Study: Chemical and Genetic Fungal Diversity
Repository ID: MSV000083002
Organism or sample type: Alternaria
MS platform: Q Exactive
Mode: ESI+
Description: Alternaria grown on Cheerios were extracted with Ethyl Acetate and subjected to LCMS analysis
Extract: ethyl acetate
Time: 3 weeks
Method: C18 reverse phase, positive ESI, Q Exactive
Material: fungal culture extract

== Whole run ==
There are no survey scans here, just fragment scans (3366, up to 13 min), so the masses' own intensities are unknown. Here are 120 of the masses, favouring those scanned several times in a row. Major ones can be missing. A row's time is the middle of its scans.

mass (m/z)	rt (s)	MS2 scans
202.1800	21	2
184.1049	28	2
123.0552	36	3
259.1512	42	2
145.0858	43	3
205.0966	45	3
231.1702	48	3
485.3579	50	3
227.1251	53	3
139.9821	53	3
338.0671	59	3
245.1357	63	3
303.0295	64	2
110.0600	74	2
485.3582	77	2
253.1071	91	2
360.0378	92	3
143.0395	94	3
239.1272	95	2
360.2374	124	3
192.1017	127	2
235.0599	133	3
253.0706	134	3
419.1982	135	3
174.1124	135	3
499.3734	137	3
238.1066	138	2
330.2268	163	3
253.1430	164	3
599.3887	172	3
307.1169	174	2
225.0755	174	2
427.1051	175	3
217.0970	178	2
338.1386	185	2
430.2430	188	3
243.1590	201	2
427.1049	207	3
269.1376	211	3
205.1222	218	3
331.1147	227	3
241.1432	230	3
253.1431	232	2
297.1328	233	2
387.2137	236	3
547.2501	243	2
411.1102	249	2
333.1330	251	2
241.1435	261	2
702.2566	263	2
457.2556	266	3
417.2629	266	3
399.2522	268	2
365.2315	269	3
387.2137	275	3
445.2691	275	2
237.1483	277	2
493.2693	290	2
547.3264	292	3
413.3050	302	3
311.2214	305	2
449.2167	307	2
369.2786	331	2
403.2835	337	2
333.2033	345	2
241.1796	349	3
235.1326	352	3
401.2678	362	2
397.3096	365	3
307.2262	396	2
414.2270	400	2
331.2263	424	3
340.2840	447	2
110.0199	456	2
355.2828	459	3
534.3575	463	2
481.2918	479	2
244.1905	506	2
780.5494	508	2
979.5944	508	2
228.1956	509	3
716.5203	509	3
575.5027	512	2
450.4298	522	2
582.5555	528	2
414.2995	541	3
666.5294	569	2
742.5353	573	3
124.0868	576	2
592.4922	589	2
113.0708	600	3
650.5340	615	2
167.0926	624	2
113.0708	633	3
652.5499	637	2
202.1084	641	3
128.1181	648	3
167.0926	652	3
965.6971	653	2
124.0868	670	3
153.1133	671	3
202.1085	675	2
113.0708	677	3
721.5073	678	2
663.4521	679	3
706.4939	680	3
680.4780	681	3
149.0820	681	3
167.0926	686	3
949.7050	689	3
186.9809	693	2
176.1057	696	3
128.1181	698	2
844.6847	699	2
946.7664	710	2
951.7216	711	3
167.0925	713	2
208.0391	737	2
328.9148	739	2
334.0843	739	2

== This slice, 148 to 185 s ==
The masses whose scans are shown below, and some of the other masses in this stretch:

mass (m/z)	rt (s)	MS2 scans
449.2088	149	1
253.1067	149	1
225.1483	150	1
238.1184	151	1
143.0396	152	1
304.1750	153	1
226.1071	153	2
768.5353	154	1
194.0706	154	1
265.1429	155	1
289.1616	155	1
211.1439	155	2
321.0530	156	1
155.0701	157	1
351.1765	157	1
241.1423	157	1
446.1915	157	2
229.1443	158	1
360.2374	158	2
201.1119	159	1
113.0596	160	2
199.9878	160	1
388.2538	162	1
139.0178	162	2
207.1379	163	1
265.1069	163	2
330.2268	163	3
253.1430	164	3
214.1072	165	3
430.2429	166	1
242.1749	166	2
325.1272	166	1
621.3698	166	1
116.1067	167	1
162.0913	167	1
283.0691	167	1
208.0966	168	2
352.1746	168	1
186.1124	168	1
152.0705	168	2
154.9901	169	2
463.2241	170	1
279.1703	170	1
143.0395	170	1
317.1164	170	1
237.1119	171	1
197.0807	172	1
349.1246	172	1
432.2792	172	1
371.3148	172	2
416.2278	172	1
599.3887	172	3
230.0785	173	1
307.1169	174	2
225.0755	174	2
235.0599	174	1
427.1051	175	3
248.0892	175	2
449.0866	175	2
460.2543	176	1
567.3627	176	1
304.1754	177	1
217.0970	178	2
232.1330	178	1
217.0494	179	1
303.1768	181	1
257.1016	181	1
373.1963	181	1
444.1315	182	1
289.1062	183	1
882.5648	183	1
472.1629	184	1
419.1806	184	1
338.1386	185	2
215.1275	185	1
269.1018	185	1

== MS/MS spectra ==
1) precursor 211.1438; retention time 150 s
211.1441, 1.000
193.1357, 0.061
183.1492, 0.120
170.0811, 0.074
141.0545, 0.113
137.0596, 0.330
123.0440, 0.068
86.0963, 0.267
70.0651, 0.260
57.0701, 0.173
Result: Ion formula C11H19N2O2+; adduct and structure open. Confidence 1.00. Likely class: Carboxylic acids and derivatives.
Assigned peaks: 57.0701 C4H9+ loss of C7H10N2O2 | 70.0651 C4H8N+ loss of C7H11NO2 | 86.0963 C5H12N+ loss of C6H7NO2 | 123.0440 C7H7O2+ loss of C4H12N2 | 137.0596 C8H9O2+ loss of C3H10N2 | 183.1492 C10H19N2O+ loss of CO | 211.1441 C11H19N2O2+ (precursor)

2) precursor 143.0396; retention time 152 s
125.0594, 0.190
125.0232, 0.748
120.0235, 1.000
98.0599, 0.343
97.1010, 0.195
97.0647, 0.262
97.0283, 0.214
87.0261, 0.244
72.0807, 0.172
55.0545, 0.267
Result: Fragments with one fitting formula: 98.0599 C5H8NO+, 97.0647 C6H9O+.

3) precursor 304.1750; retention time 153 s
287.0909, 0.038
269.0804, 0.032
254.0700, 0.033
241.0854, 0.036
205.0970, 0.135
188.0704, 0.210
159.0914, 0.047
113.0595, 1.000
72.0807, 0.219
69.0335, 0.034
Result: Ion formula C14H26NO6+; adduct and structure open. Confidence 0.91.
Assigned peaks: 113.0595 C6H9O2+ loss of C8H17NO4 | 188.0704 C11H10NO2+

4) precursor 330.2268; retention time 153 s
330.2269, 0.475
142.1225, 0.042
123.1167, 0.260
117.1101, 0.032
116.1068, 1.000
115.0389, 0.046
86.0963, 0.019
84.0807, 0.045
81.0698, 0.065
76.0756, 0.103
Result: Likely formula C17H31NO5 ([M+H]+, ion C17H32NO5+). Confidence 0.97. Likely class: Fatty Acyls.
Structure candidates for C17H31NO5 [M+H]+, most likely first: COCCN1C(C)(C)CC(OC(=O)CCCC(=O)O)CC1(C)C (in silico) (0.09) | COCCN1C(C)(C)CC(OC(=O)CCC(=O)OC)CC1(C)C (in silico) (0.06) | something else (0.85)
Assigned peaks: 76.0756 C3H10NO+ | 81.0698 C6H9+ | 84.0807 C5H10N+ | 115.0389 C5H7O3+ | 116.1068 C6H14NO+ | 123.1167 C9H15+ | 142.1225 C8H16NO+ loss of C9H16O4 | 330.2269 C17H32NO5+ (precursor)

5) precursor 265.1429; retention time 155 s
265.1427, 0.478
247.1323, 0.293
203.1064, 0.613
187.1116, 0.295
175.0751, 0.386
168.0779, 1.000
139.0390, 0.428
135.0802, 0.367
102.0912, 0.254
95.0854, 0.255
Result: Precursor ion composition C15H21O4+; no structure assigned.
Assigned peaks: 95.0854 C7H11+ loss of C8H10O4 | 135.0802 C9H11O+ loss of C6H10O3 | 139.0390 C7H7O3+ loss of C8H14O | 168.0779 C9H12O3+• | 175.0751 C11H11O2+ loss of C4H10O2 | 187.1116 C13H15O+ loss of C2H6O3 | 203.1064 C13H15O2+ loss of C2H6O2 | 247.1323 C15H19O3+ loss of H2O | 265.1427 C15H21O4+ (precursor)

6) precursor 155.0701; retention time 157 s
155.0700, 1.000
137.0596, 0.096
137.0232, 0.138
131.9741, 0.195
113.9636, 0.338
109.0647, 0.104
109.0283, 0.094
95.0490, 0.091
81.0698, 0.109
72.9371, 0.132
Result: Ion formula C8H11O3+; adduct and structure open.

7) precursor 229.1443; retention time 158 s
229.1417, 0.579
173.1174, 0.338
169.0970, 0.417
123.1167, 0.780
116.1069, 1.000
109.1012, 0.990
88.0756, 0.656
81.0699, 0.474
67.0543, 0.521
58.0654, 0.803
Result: Fragments with one fitting formula: 173.1174 C9H17O3+, 123.1167 C9H15+, 109.1012 C8H13+, 81.0699 C6H9+, 67.0543 C5H7+, 58.0654 C3H8N+.

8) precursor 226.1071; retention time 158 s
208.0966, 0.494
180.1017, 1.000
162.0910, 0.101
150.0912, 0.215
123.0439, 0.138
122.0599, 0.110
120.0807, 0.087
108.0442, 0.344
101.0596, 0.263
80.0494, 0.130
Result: Likely formula C11H15NO4 ([M+H]+, ion C11H16NO4+). Confidence 0.98.
Structure candidates for C11H15NO4 [M+H]+, most likely first: 5-[2-formyl-5-(hydroxymethyl)pyrrol-1-yl]pentanoic acid, O=Cc1ccc(CO)n1CCCCC(=O)O (in silico) (0.11) | something else (0.89)
Assigned peaks: 80.0494 C5H6N+ loss of C6H10O4 | 101.0596 C5H9O2+ loss of C6H7NO2 | 108.0442 C6H6NO+ loss of C5H10O3 | 120.0807 C8H10N+ loss of C3H6O4 | 122.0599 C7H8NO+ loss of C4H8O3 | 123.0439 C7H7O2+ loss of C4H9NO2 | 150.0912 C9H12NO+ loss of C2H4O3 | 162.0910 C10H12NO+ loss of CH2O2 + H2O | 180.1017 C10H14NO2+ loss of CH2O2 | 208.0966 C11H14NO3+ loss of H2O

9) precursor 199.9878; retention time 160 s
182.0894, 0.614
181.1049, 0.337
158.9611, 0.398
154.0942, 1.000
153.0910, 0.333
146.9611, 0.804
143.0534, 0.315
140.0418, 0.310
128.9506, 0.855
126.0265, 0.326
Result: Probably not a sample metabolite as such: iron adduct ion, FeC5H8N2O3+. This scan alone may not settle the call. Confidence 0.93.

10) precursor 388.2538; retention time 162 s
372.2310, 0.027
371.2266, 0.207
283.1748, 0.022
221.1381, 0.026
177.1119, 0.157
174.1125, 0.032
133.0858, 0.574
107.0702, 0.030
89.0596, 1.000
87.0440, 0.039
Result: C16H34O9, seen as [M+NH4]+; assigned to Octaethylene glycol, OCCOCCOCCOCCOCCOCCOCCOCCO. Confidence 0.90. Likely class: Organooxygen compounds.
Structure candidates for C16H34O9 [M+NH4]+, most likely first: Octaethylene glycol, OCCOCCOCCOCCOCCOCCOCCOCCO (0.90) | something else (0.10)
Assigned peaks: 89.0596 C4H9O2+ (*CCOCCO) | 133.0858 C6H13O3+ (*CCOCCOCCO) | 177.1119 C8H17O4+ (*CCOCCOCCOCCO) | 371.2266 C16H35O9+ loss of NH3

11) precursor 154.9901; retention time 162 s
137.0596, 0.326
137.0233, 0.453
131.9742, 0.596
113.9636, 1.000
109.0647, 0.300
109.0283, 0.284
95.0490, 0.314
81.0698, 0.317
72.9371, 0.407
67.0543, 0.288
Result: Probably not a sample metabolite as such: iron adduct ion, FeC4H7N2O+. Confidence 0.93.

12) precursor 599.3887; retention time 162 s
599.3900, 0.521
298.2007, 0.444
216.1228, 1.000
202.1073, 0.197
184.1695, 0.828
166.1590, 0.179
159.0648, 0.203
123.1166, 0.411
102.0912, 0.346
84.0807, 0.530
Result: Best ion formula, uncertain: C31H55N2O9+. Confidence 0.67.
Assigned peaks: 84.0807 C5H10N+ | 102.0912 C5H12NO+ | 123.1166 C9H15+ | 159.0648 C7H11O4+ | 166.1590 C11H20N+ | 184.1695 C11H22NO+ | 202.1073 C9H16NO4+ | 216.1228 C10H18NO4+ | 298.2007 C16H28NO4+ | 599.3900 C31H55N2O9+ (precursor)

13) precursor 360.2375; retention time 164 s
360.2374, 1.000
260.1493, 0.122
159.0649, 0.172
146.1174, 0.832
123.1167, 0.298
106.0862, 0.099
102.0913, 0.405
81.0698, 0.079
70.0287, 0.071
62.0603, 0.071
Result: Likely formula C18H33NO6 ([M+H]+, ion C18H34NO6+). Confidence 0.96.
Structure candidates for C18H33NO6 [M+H]+, most likely first: COC(=O)CCC(=O)OC1CC(C)(C)N(OCC(C)(C)O)C(C)(C)C1 (0.04) | CC(C)(O)CON1C(C)(C)CC(OC(=O)CCCC(=O)O)CC1(C)C (0.03) | CC1(C)CC(O)CC(C)(C)N1CCOCCOC(=O)CCCC(=O)O (in silico) (0.03) | something else (0.90)
Assigned peaks: 62.0603 C2H8NO+ | 70.0287 C3H4NO+ | 81.0698 C6H9+ | 102.0913 C5H12NO+ | 106.0862 C4H12NO2+ | 123.1167 C9H15+ | 146.1174 C7H16NO2+ | 159.0649 C7H11O4+ | 260.1493 C12H22NO5+ loss of C6H12O | 360.2374 C18H34NO6+ (precursor)

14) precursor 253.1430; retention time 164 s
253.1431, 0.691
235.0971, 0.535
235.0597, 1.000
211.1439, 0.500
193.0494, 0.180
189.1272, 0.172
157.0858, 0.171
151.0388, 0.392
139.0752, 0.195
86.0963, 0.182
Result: Neutral losses: CH2O2 + H2O to 189.1272. Fragments with one fitting formula: 157.0858 C8H13O3+, 139.0752 C8H11O2+, 86.0963 C5H12N+. Commonly read as 86.0963 (leucine or isoleucine immonium), though other structures fit.

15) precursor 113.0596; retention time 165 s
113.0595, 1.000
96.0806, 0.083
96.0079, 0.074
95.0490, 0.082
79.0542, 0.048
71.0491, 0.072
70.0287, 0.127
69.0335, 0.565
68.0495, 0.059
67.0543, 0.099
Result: Ion formula C6H9O2+; adduct and structure open. Confidence 1.00.
Structure candidates for C6H10O3 [M+H-H2O]+, most likely first: (Hydroxyethyl)methacrylate, C=C(C)C(=O)OCCO (0.14) | something else (0.86)
Assigned peaks: 67.0543 C5H7+ loss of CH2O2 | 69.0335 C4H5O+ loss of C2H4O | 71.0491 C4H7O+ loss of C2H2O | 95.0490 C6H7O+ loss of H2O | 113.0595 C6H9O2+ (precursor)

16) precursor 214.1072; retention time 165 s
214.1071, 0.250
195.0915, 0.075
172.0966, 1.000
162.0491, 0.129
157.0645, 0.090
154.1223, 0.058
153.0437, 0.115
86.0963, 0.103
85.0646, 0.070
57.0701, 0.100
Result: Ion formula C10H16NO4+; adduct and structure open. Confidence 1.00.
Assigned peaks: 57.0701 C4H9+ loss of C6H7NO4 | 85.0646 C5H9O+ loss of C5H7NO3 | 86.0963 C5H12N+ loss of C5H4O4 | 172.0966 C8H14NO3+ loss of C2H2O | 214.1071 C10H16NO4+ (precursor)

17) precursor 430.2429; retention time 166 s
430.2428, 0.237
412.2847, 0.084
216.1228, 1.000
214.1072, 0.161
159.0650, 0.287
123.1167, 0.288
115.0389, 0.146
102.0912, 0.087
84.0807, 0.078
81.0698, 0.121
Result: Likely COC(=O)CCC(=O)OCCN1C(C)(C)CC(OC(=O)CCC(=O)OC)CC1(C)C (C21H35NO8, [M+H]+). Confidence 0.76. Likely class: Carboxylic acids and derivatives.
Structure candidates for C21H35NO8 [M+H]+, most likely first: COC(=O)CCC(=O)OCCN1C(C)(C)CC(OC(=O)CCC(=O)OC)CC1(C)C (0.76) | something else (0.24)
Assigned peaks: 81.0698 C6H9+ | 84.0807 C5H10N+ tetrahydropyridinium (piperidine type) | 102.0912 C5H12NO+ | 115.0389 C5H7O3+ (*C(=O)CCC(=O)OC) | 123.1167 C9H15+ | 159.0650 C7H11O4+ (*CCOC(=O)CCC(=O)OC) | 214.1072 C10H16NO4+ | 216.1228 C10H18NO4+ | 430.2428 C21H36NO8+ (precursor)

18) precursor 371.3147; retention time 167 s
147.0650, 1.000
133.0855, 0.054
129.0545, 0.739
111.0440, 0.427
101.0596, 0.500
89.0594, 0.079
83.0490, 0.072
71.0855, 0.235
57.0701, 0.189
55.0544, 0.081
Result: [M+H]+ of Di(2-ethylhexyl) adipate (C22H42O4); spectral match. CCCCC(CC)COC(=O)CCCCC(=O)OCC(CC)CCCC. Class: Lipids and lipid-like molecules > Fatty Acyls.
Assigned peaks: 55.0544 C4H7+ | 57.0701 C4H9+ (*CCCC) | 71.0855 C5H11+ | 101.0596 C5H9O2+ | 111.0440 C6H7O2+ | 129.0545 C6H9O3+ | 147.0650 C6H11O4+

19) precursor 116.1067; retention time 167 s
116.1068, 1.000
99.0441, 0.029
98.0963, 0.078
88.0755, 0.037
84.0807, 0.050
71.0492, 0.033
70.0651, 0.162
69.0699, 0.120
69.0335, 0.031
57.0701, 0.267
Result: Ion formula C6H14NO+; adduct and structure open. Confidence 1.00.
Assigned peaks: 57.0701 C4H9+ loss of C2H5NO | 69.0699 C5H9+ loss of CH5NO | 70.0651 C4H8N+ loss of C2H6O | 71.0492 C4H7O+ loss of C2H7N | 84.0807 C5H10N+ loss of CH4O | 88.0755 C4H10NO+ loss of C2H4 | 98.0963 C6H12N+ loss of H2O | 116.1068 C6H14NO+ (precursor)

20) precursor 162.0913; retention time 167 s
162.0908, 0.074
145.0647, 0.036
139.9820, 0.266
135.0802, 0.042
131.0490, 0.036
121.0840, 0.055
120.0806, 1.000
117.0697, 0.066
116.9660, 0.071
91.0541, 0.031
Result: Ion formula C10H12NO+; adduct and structure open. Confidence 1.00.
Assigned peaks: 117.0697 C9H9+ loss of CH3NO | 120.0806 C8H10N+ loss of C2H2O | 135.0802 C9H11O+ loss of HCN | 162.0908 C10H12NO+ (precursor)

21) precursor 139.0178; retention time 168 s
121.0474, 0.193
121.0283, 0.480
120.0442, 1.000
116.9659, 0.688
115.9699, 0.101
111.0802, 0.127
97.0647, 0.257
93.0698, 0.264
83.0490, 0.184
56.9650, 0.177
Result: Not annotated.

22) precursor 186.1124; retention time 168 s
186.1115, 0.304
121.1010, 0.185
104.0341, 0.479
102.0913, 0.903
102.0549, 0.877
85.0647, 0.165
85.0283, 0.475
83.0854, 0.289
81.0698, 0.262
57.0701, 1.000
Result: Ion formula C9H16NO3+; adduct and structure open. Confidence 0.93.
Assigned peaks: 57.0701 C4H9+ loss of C5H7NO3 | 81.0698 C6H9+ loss of C3H7NO3 | 83.0854 C6H11+ loss of C3H5NO3 | 85.0283 C4H5O2+ loss of C5H11NO | 85.0647 C5H9O+ loss of C4H7NO2 | 102.0549 C4H8NO2+ loss of C5H8O | 102.0913 C5H12NO+ loss of C4H4O2 | 104.0341 C3H6NO3+ loss of C6H10 | 186.1115 C9H16NO3+ (precursor)

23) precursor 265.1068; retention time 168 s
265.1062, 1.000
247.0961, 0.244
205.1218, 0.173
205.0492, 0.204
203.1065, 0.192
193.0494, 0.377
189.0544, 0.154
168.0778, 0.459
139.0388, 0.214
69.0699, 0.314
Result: Ion formula C14H17O5+; adduct and structure open. Confidence 1.00.
Assigned peaks: 69.0699 C5H9+ loss of C9H8O5 | 139.0388 C7H7O3+ loss of C7H10O2 | 168.0778 C9H12O3+• | 189.0544 C11H9O3+ loss of C3H8O2 | 193.0494 C10H9O4+ loss of C4H8O | 203.1065 C13H15O2+ loss of CH2O3 | 205.0492 C11H9O4+ loss of C3H8O | 247.0961 C14H15O4+ loss of H2O | 265.1062 C14H17O5+ (precursor)

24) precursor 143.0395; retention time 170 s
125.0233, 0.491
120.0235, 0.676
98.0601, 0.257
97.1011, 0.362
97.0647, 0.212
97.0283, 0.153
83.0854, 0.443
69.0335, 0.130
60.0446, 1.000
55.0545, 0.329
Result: Fragments with one fitting formula: 98.0601 C5H8NO+, 97.0647 C6H9O+, 69.0335 C4H5O+.

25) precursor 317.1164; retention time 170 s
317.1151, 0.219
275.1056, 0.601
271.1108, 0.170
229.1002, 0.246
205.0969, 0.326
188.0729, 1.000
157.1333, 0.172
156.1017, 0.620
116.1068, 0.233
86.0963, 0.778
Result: Likely formula C13H20N2O5S ([M+H]+, ion C13H21N2O5S+). Confidence 0.93. Likely class: Carboxylic acids and derivatives.
Assigned peaks: 86.0963 C5H12N+ | 116.1068 C6H14NO+ | 156.1017 C8H14NO2+ loss of C5H7NO3S | 157.1333 C8H17N2O+ loss of C5H4O4S | 188.0729 C8H14NO2S+ loss of C5H7NO3 | 205.0969 C11H13N2O2+ | 229.1002 C10H17N2O2S+ loss of C3H4O3 | 271.1108 C12H19N2O3S+ loss of CH2O2 | 275.1056 C11H19N2O4S+ loss of C2H2O | 317.1151 C13H21N2O5S+ (precursor)

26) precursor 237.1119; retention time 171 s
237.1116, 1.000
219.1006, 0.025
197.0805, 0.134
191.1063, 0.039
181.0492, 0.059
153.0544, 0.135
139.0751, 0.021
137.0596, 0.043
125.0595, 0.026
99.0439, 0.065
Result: Ion formula C13H17O4+; adduct and structure open. Confidence 0.99.
Assigned peaks: 99.0439 C5H7O2+ loss of C8H10O2 | 125.0595 C7H9O2+ loss of C6H8O2 | 137.0596 C8H9O2+ loss of C5H8O2 | 139.0751 C8H11O2+ loss of C5H6O2 | 153.0544 C8H9O3+ loss of C5H8O | 181.0492 C9H9O4+ loss of C4H8 | 191.1063 C12H15O2+ loss of CH2O2 | 197.0805 C10H13O4+ loss of C3H4 | 219.1006 C13H15O3+ loss of H2O | 237.1116 C13H17O4+ (precursor)

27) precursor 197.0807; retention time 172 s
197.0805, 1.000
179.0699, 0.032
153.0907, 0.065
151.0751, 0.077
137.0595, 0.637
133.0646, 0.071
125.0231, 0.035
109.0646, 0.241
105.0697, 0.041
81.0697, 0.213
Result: Level 3: related to the [M+H]+ ion of Terrein, CCCC1CC(=O)C(=O)C1=O, with +C2H2O (+42.0106 Da). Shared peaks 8, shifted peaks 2. That gives C10H12O4 ([M+H]+). Suggests an acetyl group added. Treat the relationship as a lead only.
Assigned peaks: 81.0697 C6H9+ loss of C4H4O4 | 109.0646 C7H9O+ loss of C3H4O3 | 133.0646 C9H9O+ loss of CH2O2 + H2O | 137.0595 C8H9O2+ loss of C2H4O2 | 151.0751 C9H11O2+ loss of CH2O2 | 179.0699 C10H11O3+ loss of H2O | 197.0805 C10H13O4+ (precursor)

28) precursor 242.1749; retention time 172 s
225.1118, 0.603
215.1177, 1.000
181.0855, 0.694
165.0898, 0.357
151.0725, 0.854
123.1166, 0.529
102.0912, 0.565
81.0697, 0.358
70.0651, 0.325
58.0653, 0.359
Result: Best ion formula, uncertain: C13H24NO3+. Confidence 0.86.
Assigned peaks: 81.0697 C6H9+ loss of C7H15NO3 | 123.1166 C9H15+ loss of C4H9NO3

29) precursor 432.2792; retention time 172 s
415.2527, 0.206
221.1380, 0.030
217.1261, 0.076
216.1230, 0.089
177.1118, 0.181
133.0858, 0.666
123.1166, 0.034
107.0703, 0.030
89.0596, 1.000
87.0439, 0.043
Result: Likely Nonaethylene glycol, OCCOCCOCCOCCOCCOCCOCCOCCOCCO (C18H38O10, [M+NH4]+). Confidence 0.86. Likely class: Organooxygen compounds.
Structure candidates for C18H38O10 [M+NH4]+, most likely first: Nonaethylene glycol, OCCOCCOCCOCCOCCOCCOCCOCCOCCO (0.86) | something else (0.14)
Assigned peaks: 87.0439 C4H7O2+ | 89.0596 C4H9O2+ (*CCOCCO) | 133.0858 C6H13O3+ (*CCOCCOCCO) | 177.1118 C8H17O4+ (*CCOCCOCCOCCO) | 216.1230 C10H18NO4+ | 415.2527 C18H39O10+ loss of NH3

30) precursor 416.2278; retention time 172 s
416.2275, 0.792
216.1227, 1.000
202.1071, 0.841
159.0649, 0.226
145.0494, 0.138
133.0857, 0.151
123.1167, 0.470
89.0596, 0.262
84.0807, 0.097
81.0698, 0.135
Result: Likely formula C20H33NO8 ([M+H]+, ion C20H34NO8+). Confidence 0.95.
Assigned peaks: 81.0698 C6H9+ | 84.0807 C5H10N+ | 89.0596 C4H9O2+ | 123.1167 C9H15+ | 133.0857 C6H13O3+ | 145.0494 C6H9O4+ | 159.0649 C7H11O4+ | 202.1071 C9H16NO4+ | 216.1227 C10H18NO4+ | 416.2275 C20H34NO8+ (precursor)

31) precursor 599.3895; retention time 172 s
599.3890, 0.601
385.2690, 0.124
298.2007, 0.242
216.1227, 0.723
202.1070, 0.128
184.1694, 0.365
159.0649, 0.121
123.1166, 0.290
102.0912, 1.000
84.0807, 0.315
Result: Candidate ion formulas, none certain: C31H55N2O9+, score 0.74. If C31H55N2O9+: peaks explained: 385.2690 C20H37N2O5+, 298.2007 C16H28NO4+, 216.1227 C10H18NO4+, 202.1070 C9H16NO4+, 184.1694 C11H22NO+, 159.0649 C7H11O4+, 123.1166 C9H15+, 102.0912 C5H12NO+, 84.0807 C5H10N+.

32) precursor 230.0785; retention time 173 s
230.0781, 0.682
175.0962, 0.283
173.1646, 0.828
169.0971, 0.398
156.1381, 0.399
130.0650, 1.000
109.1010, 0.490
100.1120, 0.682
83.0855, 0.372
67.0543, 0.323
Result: Best ion formula, uncertain: C11H13NNaO3+. Another ion of the same compound would help confirm this. Confidence 0.77.
Assigned peaks: 67.0543 C5H7+ loss of C6H6NNaO3 | 83.0855 C6H11+ loss of C5H2NNaO3 | 109.1010 C8H13+ loss of C3NNaO3 | 130.0650 C9H8N+ loss of C2H5NaO3 | 230.0781 C11H13NNaO3+ (precursor)

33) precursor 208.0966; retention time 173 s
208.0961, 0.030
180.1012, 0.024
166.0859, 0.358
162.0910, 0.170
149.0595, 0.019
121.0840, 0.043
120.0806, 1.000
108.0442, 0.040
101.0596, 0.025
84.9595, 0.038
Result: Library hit: N-acetylphenylalanine; C11H13NO3; [M+H]+; CC(=O)NC(Cc1ccccc1)C(=O)O. Class: Carboxylic acids and derivatives.
Assigned peaks: 120.0806 C8H10N+ phenylalanine immonium | 149.0595 C9H9O2+ (*C(Cc1ccccc1)C(=O)O) | 162.0910 C10H12NO+ loss of CH2O2 | 166.0859 C9H12NO2+ loss of C2H2O | 208.0961 C11H14NO3+ (precursor)

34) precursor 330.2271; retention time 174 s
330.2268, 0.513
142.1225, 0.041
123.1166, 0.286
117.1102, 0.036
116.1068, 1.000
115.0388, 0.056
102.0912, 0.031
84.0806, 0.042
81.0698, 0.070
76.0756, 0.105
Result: Likely formula C17H31NO5 ([M+H]+, ion C17H32NO5+). Confidence 0.97. Likely class: Fatty Acyls.
Structure candidates for C17H31NO5 [M+H]+, most likely first: COCCN1C(C)(C)CC(OC(=O)CCCC(=O)O)CC1(C)C (in silico) (0.09) | COCCN1C(C)(C)CC(OC(=O)CCC(=O)OC)CC1(C)C (in silico) (0.06) | something else (0.85)
Assigned peaks: 76.0756 C3H10NO+ | 81.0698 C6H9+ | 84.0806 C5H10N+ | 115.0388 C5H7O3+ | 116.1068 C6H14NO+ | 123.1166 C9H15+ | 142.1225 C8H16NO+ loss of C9H16O4 | 330.2268 C17H32NO5+ (precursor)

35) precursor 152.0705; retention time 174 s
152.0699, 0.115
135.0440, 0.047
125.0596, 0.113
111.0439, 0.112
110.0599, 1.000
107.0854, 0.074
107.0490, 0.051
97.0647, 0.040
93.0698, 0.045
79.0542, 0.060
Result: Ion formula C8H10NO2+; adduct and structure open. Confidence 1.00.
Assigned peaks: 79.0542 C6H7+ loss of C2H3NO2 | 93.0698 C7H9+ loss of CHNO2 | 97.0647 C6H9O+ loss of C2HNO | 107.0490 C7H7O+ loss of CH3NO | 110.0599 C6H8NO+ loss of C2H2O | 111.0439 C6H7O2+ loss of C2H3N | 125.0596 C7H9O2+ loss of HCN | 135.0440 C8H7O2+ loss of NH3 | 152.0699 C8H10NO2+ (precursor)

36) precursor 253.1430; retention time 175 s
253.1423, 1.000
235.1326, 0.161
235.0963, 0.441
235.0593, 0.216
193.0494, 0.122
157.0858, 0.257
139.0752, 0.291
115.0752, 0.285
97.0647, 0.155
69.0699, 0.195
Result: Likely formula C14H20O4 ([M+H]+, ion C14H21O4+). Confidence 0.86.
Assigned peaks: 69.0699 C5H9+ loss of C9H12O4 | 97.0647 C6H9O+ loss of C8H12O3 | 115.0752 C6H11O2+ loss of C8H10O2 | 139.0752 C8H11O2+ loss of C6H10O2 | 157.0858 C8H13O3+ loss of C6H8O | 235.1326 C14H19O3+ loss of H2O | 253.1423 C14H21O4+ (precursor)

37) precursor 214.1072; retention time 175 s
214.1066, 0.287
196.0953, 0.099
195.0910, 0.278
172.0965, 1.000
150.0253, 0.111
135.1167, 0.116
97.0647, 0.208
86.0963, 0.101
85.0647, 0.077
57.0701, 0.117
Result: Likely formula C10H15NO4 ([M+H]+, ion C10H16NO4+). Confidence 0.83.
Assigned peaks: 57.0701 C4H9+ loss of C6H7NO4 | 85.0647 C5H9O+ loss of C5H7NO3 | 86.0963 C5H12N+ loss of C5H4O4 | 97.0647 C6H9O+ loss of C4H7NO3 | 172.0965 C8H14NO3+ loss of C2H2O | 214.1066 C10H16NO4+ (precursor)

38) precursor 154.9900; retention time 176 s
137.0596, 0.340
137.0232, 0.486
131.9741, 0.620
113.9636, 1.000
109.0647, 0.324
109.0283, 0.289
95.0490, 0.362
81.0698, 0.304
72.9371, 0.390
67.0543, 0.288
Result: Probably not a sample metabolite as such: iron adduct ion, FeC4H7N2O+. Confidence 0.93.

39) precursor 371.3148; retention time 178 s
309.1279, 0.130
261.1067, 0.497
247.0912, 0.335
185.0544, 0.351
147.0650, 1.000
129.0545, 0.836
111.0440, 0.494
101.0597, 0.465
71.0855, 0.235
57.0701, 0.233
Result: Di(2-ethylhexyl) adipate, CCCCC(CC)COC(=O)CCCCC(=O)OCC(CC)CCCC or a close isomer (C22H42O4, [M+H]+). Confidence 0.90. Likely class: Fatty Acyls.
Structure candidates for C22H42O4 [M+H]+, most likely first: Di(2-ethylhexyl) adipate, CCCCC(CC)COC(=O)CCCCC(=O)OCC(CC)CCCC (0.42) | something else (0.58)
Assigned peaks: 57.0701 C4H9+ | 71.0855 C5H11+ | 101.0597 C5H9O2+ | 111.0440 C6H7O2+ | 129.0545 C6H9O3+ | 147.0650 C6H11O4+

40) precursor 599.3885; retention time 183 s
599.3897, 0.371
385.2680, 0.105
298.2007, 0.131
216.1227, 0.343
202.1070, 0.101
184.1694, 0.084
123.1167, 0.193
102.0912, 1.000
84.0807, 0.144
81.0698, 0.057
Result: Fragments with one fitting formula: 123.1167 C9H15+, 102.0912 C5H12NO+, 84.0807 C5H10N+, 81.0698 C6H9+. Candidate ion formulas, none certain: C31H55N2O9+, score 0.47.

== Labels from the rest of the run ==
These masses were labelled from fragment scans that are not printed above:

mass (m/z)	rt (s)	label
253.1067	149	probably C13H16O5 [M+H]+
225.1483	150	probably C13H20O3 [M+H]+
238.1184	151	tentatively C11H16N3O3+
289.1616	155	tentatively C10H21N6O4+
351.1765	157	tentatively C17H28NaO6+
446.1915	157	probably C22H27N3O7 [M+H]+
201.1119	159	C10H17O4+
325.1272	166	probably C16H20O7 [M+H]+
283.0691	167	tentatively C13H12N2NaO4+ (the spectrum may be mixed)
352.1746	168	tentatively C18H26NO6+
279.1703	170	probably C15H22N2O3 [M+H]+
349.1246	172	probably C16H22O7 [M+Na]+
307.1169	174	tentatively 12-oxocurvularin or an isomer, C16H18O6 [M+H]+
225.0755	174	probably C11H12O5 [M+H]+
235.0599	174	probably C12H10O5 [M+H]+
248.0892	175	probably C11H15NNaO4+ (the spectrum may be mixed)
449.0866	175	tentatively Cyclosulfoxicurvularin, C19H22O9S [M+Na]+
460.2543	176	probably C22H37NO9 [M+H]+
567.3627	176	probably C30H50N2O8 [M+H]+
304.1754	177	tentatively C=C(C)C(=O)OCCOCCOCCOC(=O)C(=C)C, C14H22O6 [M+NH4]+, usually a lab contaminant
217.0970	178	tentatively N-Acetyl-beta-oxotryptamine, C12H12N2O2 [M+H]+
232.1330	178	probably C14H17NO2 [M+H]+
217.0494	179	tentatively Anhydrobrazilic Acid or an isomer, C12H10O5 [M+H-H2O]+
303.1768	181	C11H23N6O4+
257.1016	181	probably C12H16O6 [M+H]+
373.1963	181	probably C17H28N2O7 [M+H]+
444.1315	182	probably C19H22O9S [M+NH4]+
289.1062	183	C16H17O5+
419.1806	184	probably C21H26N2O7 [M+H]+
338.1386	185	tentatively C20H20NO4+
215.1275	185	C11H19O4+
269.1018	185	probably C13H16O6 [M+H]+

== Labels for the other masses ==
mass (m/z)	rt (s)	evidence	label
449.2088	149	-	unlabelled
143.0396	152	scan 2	unlabelled
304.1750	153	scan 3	C14H26NO6+
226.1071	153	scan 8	probably C11H15NO4 [M+H]+
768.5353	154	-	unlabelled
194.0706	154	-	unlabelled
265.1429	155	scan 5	C15H21O4+
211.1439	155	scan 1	C11H19N2O2+
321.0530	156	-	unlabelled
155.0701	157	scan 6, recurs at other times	probably C8H11O3+ (perhaps background, or a peak's tail)
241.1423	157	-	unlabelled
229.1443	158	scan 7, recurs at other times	unlabelled (perhaps background, or a peak's tail)
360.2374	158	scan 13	probably C18H33NO6 [M+H]+
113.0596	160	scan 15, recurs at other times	C6H9O2+ (perhaps background, or a peak's tail)
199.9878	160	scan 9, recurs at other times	probably an iron adduct ion (perhaps background, or a peak's tail)
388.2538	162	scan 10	Octaethylene glycol, C16H34O9 [M+NH4]+, usually a lab contaminant
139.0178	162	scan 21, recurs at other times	unlabelled (perhaps background, or a peak's tail)
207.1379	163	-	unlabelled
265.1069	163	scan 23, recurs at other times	C14H17O5+ (perhaps background, or a peak's tail)
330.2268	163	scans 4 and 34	probably C17H31NO5 [M+H]+
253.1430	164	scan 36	probably C14H20O4 [M+H]+
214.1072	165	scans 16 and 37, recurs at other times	probably C10H15NO4 [M+H]+ (perhaps background, or a peak's tail)
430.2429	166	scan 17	likely COC(=O)CCC(=O)OCCN1C(C)(C)CC(OC(=O)CCC(=O)OC)CC1(C)C, C21H35NO8 [M+H]+, usually a lab contaminant
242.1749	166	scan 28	tentatively C13H24NO3+
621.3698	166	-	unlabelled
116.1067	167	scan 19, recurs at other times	C6H14NO+ (perhaps background, or a peak's tail)
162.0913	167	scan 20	C10H12NO+
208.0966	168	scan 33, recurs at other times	putatively N-acetylphenylalanine, C11H13NO3 [M+H]+ (perhaps background, or a peak's tail)
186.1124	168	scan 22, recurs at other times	C9H16NO3+ (perhaps background, or a peak's tail)
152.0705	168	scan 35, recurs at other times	C8H10NO2+ (perhaps background, or a peak's tail)
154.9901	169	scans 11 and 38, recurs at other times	probably an iron adduct ion (perhaps background, or a peak's tail)
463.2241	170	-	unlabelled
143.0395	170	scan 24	unlabelled
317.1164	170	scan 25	probably C13H20N2O5S [M+H]+
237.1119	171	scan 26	C13H17O4+
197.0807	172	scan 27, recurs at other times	probably C10H12O4 [M+H]+ (perhaps background, or a peak's tail)
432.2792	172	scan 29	likely Nonaethylene glycol, C18H38O10 [M+NH4]+, usually a lab contaminant
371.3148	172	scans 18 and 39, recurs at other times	putatively Di(2-ethylhexyl) adipate, C22H42O4 [M+H]+, usually a lab contaminant (perhaps background, or a peak's tail)
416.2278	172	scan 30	probably C20H33NO8 [M+H]+
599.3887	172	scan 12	tentatively C31H55N2O9+
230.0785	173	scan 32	tentatively C11H13NNaO3+
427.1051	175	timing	probably [M+H]+ of the molecule that gives 449.0866 (tentatively Cyclosulfoxicurvularin)
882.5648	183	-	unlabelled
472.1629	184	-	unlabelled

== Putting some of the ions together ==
- At 175 s, 2 masses probably come from one molecule, tentatively Cyclosulfoxicurvularin (C19H22O9S): 449.0866 [M+Na]+ and 427.1051 [M+H]+.